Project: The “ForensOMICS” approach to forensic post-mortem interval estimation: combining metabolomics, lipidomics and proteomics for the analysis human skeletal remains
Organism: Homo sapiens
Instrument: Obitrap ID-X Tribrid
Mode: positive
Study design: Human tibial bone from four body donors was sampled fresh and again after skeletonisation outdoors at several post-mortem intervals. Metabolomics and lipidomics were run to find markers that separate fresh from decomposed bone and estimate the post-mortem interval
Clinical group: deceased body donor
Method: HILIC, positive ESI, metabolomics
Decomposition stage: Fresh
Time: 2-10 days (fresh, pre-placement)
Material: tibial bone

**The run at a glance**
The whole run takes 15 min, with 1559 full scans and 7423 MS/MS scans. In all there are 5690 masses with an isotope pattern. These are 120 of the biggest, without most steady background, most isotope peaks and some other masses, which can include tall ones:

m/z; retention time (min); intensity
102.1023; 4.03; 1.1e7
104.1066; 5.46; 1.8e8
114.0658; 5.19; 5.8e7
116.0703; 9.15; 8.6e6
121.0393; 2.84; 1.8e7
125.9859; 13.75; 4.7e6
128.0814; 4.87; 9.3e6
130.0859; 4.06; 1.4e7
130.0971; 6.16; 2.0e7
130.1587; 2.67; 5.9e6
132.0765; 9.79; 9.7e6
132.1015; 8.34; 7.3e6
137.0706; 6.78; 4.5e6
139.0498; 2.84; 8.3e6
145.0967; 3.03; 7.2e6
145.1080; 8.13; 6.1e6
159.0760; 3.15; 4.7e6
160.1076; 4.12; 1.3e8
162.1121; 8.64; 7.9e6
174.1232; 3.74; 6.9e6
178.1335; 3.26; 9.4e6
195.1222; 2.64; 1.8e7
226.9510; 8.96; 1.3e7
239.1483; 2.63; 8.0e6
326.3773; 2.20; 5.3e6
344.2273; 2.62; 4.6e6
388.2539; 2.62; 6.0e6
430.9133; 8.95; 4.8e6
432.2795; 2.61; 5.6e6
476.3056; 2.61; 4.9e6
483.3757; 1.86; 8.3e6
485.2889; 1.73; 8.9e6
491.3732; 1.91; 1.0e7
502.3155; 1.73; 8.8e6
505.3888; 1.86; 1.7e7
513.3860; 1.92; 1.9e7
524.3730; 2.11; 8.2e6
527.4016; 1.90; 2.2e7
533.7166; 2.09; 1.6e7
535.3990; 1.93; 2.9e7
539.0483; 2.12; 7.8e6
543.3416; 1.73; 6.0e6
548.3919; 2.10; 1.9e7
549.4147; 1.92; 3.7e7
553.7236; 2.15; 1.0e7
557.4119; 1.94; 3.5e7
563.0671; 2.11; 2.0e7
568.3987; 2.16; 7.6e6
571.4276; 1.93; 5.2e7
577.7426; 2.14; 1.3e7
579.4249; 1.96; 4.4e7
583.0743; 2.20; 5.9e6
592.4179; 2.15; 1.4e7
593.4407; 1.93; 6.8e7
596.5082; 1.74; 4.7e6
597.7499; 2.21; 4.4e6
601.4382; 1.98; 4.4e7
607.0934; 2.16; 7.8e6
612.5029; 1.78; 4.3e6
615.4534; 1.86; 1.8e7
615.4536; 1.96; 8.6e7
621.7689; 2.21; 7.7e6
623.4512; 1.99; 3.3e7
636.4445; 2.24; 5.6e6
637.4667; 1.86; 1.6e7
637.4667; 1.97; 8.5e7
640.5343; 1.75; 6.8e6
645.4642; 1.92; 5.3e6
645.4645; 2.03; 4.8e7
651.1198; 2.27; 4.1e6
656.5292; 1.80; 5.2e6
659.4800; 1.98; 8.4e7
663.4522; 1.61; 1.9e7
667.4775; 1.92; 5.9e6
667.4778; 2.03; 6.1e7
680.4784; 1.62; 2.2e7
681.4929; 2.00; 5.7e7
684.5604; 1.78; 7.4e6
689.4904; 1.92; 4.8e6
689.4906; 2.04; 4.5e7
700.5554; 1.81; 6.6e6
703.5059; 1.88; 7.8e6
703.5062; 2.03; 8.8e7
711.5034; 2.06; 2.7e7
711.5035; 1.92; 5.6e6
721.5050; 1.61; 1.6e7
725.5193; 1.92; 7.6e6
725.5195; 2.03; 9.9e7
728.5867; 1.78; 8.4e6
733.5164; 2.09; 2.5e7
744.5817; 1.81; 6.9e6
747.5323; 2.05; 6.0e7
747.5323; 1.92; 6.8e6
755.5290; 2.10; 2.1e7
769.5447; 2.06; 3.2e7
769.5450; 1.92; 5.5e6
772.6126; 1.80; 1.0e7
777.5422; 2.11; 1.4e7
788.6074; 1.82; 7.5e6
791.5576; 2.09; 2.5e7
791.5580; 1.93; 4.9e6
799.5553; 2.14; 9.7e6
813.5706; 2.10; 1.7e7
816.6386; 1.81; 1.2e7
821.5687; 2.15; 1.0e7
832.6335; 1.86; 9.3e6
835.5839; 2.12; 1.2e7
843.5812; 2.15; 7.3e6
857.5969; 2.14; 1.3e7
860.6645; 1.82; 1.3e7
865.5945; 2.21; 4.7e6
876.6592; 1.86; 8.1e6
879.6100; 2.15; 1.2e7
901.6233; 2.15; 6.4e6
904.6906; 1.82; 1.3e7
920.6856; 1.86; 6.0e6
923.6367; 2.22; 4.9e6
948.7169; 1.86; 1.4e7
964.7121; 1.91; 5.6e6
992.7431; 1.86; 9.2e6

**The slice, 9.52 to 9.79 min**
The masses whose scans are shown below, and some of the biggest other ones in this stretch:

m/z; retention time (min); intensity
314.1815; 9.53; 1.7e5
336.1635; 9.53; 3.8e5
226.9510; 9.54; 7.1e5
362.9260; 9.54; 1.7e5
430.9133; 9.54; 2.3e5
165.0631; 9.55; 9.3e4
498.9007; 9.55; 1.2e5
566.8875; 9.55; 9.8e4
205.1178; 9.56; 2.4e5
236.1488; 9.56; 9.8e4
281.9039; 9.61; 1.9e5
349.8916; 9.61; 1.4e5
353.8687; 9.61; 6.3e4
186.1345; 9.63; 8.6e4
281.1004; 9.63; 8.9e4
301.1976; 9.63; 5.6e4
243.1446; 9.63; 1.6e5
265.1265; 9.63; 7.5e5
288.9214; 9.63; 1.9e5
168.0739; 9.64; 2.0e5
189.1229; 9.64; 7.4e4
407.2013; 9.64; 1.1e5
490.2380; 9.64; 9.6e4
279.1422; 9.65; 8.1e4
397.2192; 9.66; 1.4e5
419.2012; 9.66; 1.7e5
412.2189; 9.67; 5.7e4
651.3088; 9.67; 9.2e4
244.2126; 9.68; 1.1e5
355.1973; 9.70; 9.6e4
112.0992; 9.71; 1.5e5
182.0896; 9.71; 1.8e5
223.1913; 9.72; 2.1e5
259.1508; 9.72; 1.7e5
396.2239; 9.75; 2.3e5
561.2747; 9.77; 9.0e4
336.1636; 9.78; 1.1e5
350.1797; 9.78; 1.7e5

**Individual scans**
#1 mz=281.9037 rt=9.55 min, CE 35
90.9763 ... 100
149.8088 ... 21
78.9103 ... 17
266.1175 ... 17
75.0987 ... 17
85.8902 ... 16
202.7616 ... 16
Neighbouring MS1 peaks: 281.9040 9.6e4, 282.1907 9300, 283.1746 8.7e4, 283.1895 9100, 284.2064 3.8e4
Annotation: Likely inorganic or metal-containing ion. Confidence 0.65.

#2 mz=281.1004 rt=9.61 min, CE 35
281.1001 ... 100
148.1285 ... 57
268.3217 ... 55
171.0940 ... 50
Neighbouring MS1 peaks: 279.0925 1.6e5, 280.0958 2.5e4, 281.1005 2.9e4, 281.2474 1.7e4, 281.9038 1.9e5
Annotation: The ion is C10H18KN4O3+. This ion alone may not settle the call. Some main peaks are unassigned, so the spectrum may be mixed.

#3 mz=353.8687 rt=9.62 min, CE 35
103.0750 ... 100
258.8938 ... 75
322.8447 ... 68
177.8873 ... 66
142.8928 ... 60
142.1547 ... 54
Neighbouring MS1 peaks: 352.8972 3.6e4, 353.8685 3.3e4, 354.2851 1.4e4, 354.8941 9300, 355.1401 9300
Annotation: Likely inorganic or metal-containing ion. Confidence 0.65.

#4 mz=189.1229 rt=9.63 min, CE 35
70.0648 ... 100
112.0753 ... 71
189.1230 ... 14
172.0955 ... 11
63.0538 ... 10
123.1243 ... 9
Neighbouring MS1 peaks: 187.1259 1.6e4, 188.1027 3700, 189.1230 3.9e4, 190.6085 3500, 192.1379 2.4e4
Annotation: Ion C8H17N2O3+, likely [M+H]+ of C8H16N2O3; structure open. Confidence 0.75.
Assigned peaks: 70.0648 C4H8N+ (loss of C4H9NO3); 112.0753 C6H10NO+ (loss of C2H7NO2); 172.0955 C8H14NO3+ (loss of NH3); 189.1230 C8H17N2O3+ precursor

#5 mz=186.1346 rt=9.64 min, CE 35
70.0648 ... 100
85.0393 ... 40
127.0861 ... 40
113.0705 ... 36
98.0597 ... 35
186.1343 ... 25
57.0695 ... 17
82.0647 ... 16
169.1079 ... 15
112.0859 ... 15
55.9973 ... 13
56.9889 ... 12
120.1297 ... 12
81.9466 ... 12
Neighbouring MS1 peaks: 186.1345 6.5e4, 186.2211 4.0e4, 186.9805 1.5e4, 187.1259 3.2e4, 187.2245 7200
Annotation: Ion C7H16N5O+, likely [M+H]+ of C7H15N5O; structure open. Confidence 0.73.
Possible structures for C7H15N5O [M+H]+ (probability): NC(N)=NCCCC1NCNC1=O (in silico) (11%); something else (89%)
Assigned peaks: 57.0695 C4H9+ (loss of C3H7N5O); 70.0648 C4H8N+ (loss of C3H8N4O); 82.0647 C5H8N+ (loss of C2H8N4O); 85.0393 C3H5N2O+ (loss of C4H11N3); 98.0597 C5H8NO+ (loss of C2H8N4); 112.0859 C5H10N3+ (loss of C2H6N2O); 113.0705 C5H9N2O+ (loss of C2H7N3); 127.0861 C6H11N2O+ (loss of CH5N3); 169.1079 C7H13N4O+ (loss of NH3); 186.1343 C7H16N5O+ precursor

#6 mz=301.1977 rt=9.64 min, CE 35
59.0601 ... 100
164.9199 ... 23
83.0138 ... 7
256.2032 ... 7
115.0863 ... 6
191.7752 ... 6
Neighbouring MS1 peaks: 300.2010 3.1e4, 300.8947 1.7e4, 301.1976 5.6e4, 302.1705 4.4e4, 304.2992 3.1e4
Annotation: Unknown.

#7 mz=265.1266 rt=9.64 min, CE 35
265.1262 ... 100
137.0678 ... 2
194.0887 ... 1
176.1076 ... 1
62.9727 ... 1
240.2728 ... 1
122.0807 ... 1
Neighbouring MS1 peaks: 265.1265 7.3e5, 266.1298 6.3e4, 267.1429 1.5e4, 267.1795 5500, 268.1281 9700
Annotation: Elutes with scan 2, and together they fit one molecule, C10H18N4O3, as [M+K]+ there and [M+Na]+ here. The ion is then C10H18N4NaO3+.
Assigned peaks: 122.0807 C4H12NO3+ (loss of C6H6N3Na); 137.0678 C5H10N2NaO+ (loss of C5H8N2O2); 194.0887 C7H13N3NaO2+ (loss of C3H5NO); 265.1262 C10H18N4NaO3+ precursor

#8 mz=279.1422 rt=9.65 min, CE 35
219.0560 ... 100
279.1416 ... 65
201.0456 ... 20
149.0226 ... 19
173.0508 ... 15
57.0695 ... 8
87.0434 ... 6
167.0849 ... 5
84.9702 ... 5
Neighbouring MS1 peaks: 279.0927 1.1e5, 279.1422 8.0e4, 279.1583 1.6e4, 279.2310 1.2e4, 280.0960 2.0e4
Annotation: Unknown. The spectrum may be mixed.

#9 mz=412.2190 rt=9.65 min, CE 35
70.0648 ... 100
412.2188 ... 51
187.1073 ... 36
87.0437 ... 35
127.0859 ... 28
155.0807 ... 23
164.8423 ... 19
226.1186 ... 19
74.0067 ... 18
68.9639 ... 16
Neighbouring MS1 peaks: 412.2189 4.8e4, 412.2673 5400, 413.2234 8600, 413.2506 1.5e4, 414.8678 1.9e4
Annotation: Ion C18H30N5O6+, likely [M+H]+ of C18H29N5O6; structure open. Confidence 0.78. Likely class: Polypeptides. This scan alone may not settle the call.
Possible structures for C18H29N5O6 [M+H]+ (probability): CC(NC(=O)C1CCCN1C(=O)CNC(=O)C(C)NC(=O)C1CCCN1)C(=O)O (in silico) (10%); something else (90%)
Assigned peaks: 70.0648 C4H8N+; 87.0437 C4H7O2+; 127.0859 C6H11N2O+; 155.0807 C7H11N2O2+; 187.1073 C8H15N2O3+; 412.2188 C18H30N5O6+ precursor

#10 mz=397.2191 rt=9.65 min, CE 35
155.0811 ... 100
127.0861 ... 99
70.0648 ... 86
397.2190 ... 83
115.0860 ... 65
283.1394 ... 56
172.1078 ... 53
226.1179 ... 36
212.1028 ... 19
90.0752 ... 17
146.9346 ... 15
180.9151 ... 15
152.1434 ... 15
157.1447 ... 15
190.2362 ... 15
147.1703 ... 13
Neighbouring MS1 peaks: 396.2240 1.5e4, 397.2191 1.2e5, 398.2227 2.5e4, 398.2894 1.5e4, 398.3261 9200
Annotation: Ion C17H29N6O5+, likely [M+H]+ of C17H28N6O5; structure open. Confidence 0.79.
Possible structures for C17H28N6O5 [M+H]+ (probability): NCC(=O)N1CCCC1C(=O)NC(CCC(N)=O)C(=O)N1CCCC1C(N)=O (in silico) (16%); CC(NC(=O)C1CCCN1C(=O)CN)C(=O)NCC(=O)N1CCCC1C(N)=O (9%); something else (75%)
Assigned peaks: 70.0648 C4H8N+; 115.0860 C5H11N2O+; 127.0861 C6H11N2O+; 152.1434 C10H18N+; 155.0811 C7H11N2O2+; 157.1447 C7H17N4+; 172.1078 C7H14N3O2+; 212.1028 C9H14N3O3+ (loss of C8H15N3O2); 226.1179 C10H16N3O3+ (loss of C7H13N3O2); 283.1394 C12H19N4O4+ (loss of C5H10N2O); 397.2190 C17H29N6O5+ precursor

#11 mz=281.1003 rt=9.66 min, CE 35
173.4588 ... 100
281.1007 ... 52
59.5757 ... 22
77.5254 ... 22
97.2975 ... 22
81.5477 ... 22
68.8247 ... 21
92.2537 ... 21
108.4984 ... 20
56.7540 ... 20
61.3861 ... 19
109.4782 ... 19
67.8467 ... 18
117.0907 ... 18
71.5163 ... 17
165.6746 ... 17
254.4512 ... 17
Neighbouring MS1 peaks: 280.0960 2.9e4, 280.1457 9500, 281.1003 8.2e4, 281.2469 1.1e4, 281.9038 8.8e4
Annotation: The ion is C10H18KN4O3+. This ion alone may not settle the call. Some main peaks are unassigned, so the spectrum may be mixed.

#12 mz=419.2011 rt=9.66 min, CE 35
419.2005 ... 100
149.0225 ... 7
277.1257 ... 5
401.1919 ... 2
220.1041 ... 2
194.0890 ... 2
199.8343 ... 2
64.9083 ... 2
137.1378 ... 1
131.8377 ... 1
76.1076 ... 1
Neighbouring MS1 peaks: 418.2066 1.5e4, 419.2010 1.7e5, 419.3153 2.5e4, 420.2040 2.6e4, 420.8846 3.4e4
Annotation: Elutes with scan 10, and together they fit one molecule, C17H28N6O5, as [M+H]+ there and [M+Na]+ here. The ion is then C17H28N6NaO5+.
Assigned peaks: 149.0225 C8H5O3+; 194.0890 C7H13N3NaO2+; 220.1041 C9H15N3NaO2+ (loss of C8H13N3O3); 277.1257 C11H18N4NaO3+ (loss of C6H10N2O2); 419.2005 C17H28N6NaO5+ precursor

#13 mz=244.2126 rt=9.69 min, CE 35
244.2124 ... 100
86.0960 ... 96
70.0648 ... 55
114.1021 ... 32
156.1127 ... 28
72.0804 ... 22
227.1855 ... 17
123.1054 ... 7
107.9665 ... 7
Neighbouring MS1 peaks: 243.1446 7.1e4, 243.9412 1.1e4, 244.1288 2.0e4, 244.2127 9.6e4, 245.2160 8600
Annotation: Ion C11H26N5O+, likely [M+H]+ of C11H25N5O; structure open. Confidence 0.95. Likely class: Carboxylic acids and derivatives.
Possible structures for C11H25N5O [M+H]+ (probability): CC(C)CC(N)C(=O)NCCCCNC(=N)N (in silico) (7%); CCC(C)C(N)C(=O)NCCCCNC(=N)N (in silico) (6%); something else (87%)
Assigned peaks: 70.0648 C4H8N+ (loss of C7H18N4O); 72.0804 C4H10N+ (loss of C7H16N4O); 86.0960 C5H12N+ (loss of C6H14N4O); 114.1021 C5H12N3+ (loss of C6H14N2O); 156.1127 C7H14N3O+ (loss of C4H12N2); 227.1855 C11H23N4O+ (loss of NH3); 244.2124 C11H26N5O+ precursor

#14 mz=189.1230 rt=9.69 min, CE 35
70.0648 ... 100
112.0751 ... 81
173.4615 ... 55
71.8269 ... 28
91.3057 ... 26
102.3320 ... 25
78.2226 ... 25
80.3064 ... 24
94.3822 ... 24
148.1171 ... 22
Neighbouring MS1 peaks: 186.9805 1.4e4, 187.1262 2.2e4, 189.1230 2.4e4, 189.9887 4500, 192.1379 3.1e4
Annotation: The ion is C8H17N2O3+. Some main peaks are unassigned, so the spectrum may be mixed.

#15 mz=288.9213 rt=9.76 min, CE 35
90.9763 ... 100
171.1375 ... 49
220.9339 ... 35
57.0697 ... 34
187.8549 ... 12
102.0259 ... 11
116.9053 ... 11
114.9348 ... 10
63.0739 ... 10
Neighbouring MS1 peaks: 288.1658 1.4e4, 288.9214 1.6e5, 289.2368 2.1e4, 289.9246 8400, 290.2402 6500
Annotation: No confident match or formula.

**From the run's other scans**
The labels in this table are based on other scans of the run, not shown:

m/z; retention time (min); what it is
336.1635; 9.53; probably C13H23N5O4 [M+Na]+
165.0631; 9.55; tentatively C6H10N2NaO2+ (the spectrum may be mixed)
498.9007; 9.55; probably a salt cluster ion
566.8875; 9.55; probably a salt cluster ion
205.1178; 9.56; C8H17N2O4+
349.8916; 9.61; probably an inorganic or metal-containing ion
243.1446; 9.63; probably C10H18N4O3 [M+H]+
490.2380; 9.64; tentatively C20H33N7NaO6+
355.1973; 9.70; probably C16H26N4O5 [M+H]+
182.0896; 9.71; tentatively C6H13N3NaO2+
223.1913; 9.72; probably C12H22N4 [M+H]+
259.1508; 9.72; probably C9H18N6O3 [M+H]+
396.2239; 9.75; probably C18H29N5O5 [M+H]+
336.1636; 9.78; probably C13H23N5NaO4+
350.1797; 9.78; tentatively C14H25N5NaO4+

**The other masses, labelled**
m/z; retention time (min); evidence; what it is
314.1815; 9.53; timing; probably [M+H]+ of the molecule that gives 336.1635 (C13H23N5O4)
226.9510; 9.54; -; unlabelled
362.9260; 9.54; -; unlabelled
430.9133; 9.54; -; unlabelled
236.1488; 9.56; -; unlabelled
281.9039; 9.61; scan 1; probably an inorganic or metal-containing ion
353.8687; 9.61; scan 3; probably an inorganic or metal-containing ion
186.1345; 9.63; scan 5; probably C7H15N5O [M+H]+
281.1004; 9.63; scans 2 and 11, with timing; probably [M+K]+ of the molecule that gives 243.1446 (C10H18N4O3)
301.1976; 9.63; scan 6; unlabelled
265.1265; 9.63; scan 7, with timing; probably [M+Na]+ of the molecule that gives 243.1446 (C10H18N4O3)
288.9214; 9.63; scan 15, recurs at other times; unlabelled (perhaps background, or a peak's tail)
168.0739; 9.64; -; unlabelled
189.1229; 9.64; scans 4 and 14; probably C8H16N2O3 [M+H]+
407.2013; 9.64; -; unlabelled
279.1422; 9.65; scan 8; unlabelled
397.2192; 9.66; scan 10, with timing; probably [M+H]+ of the molecule that gives 419.2012 (C17H28N6O5)
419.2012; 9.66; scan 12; probably C17H28N6O5 [M+Na]+
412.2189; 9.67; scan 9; probably C18H29N5O6 [M+H]+
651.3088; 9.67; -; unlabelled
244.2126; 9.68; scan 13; probably C11H25N5O [M+H]+
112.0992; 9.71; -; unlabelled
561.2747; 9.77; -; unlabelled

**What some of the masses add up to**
- At 9.53 min, 2 masses probably come from one molecule, C13H23N5O4: 336.1635 [M+Na]+ and 314.1815 [M+H]+.
- At 9.63 min, 3 masses probably come from one molecule, C10H18N4O3: 243.1446 [M+H]+, 265.1265 [M+Na]+ and 281.1004 [M+K]+.
- At 9.66 min, 2 masses probably come from one molecule, C17H28N6O5: 419.2012 [M+Na]+ and 397.2192 [M+H]+.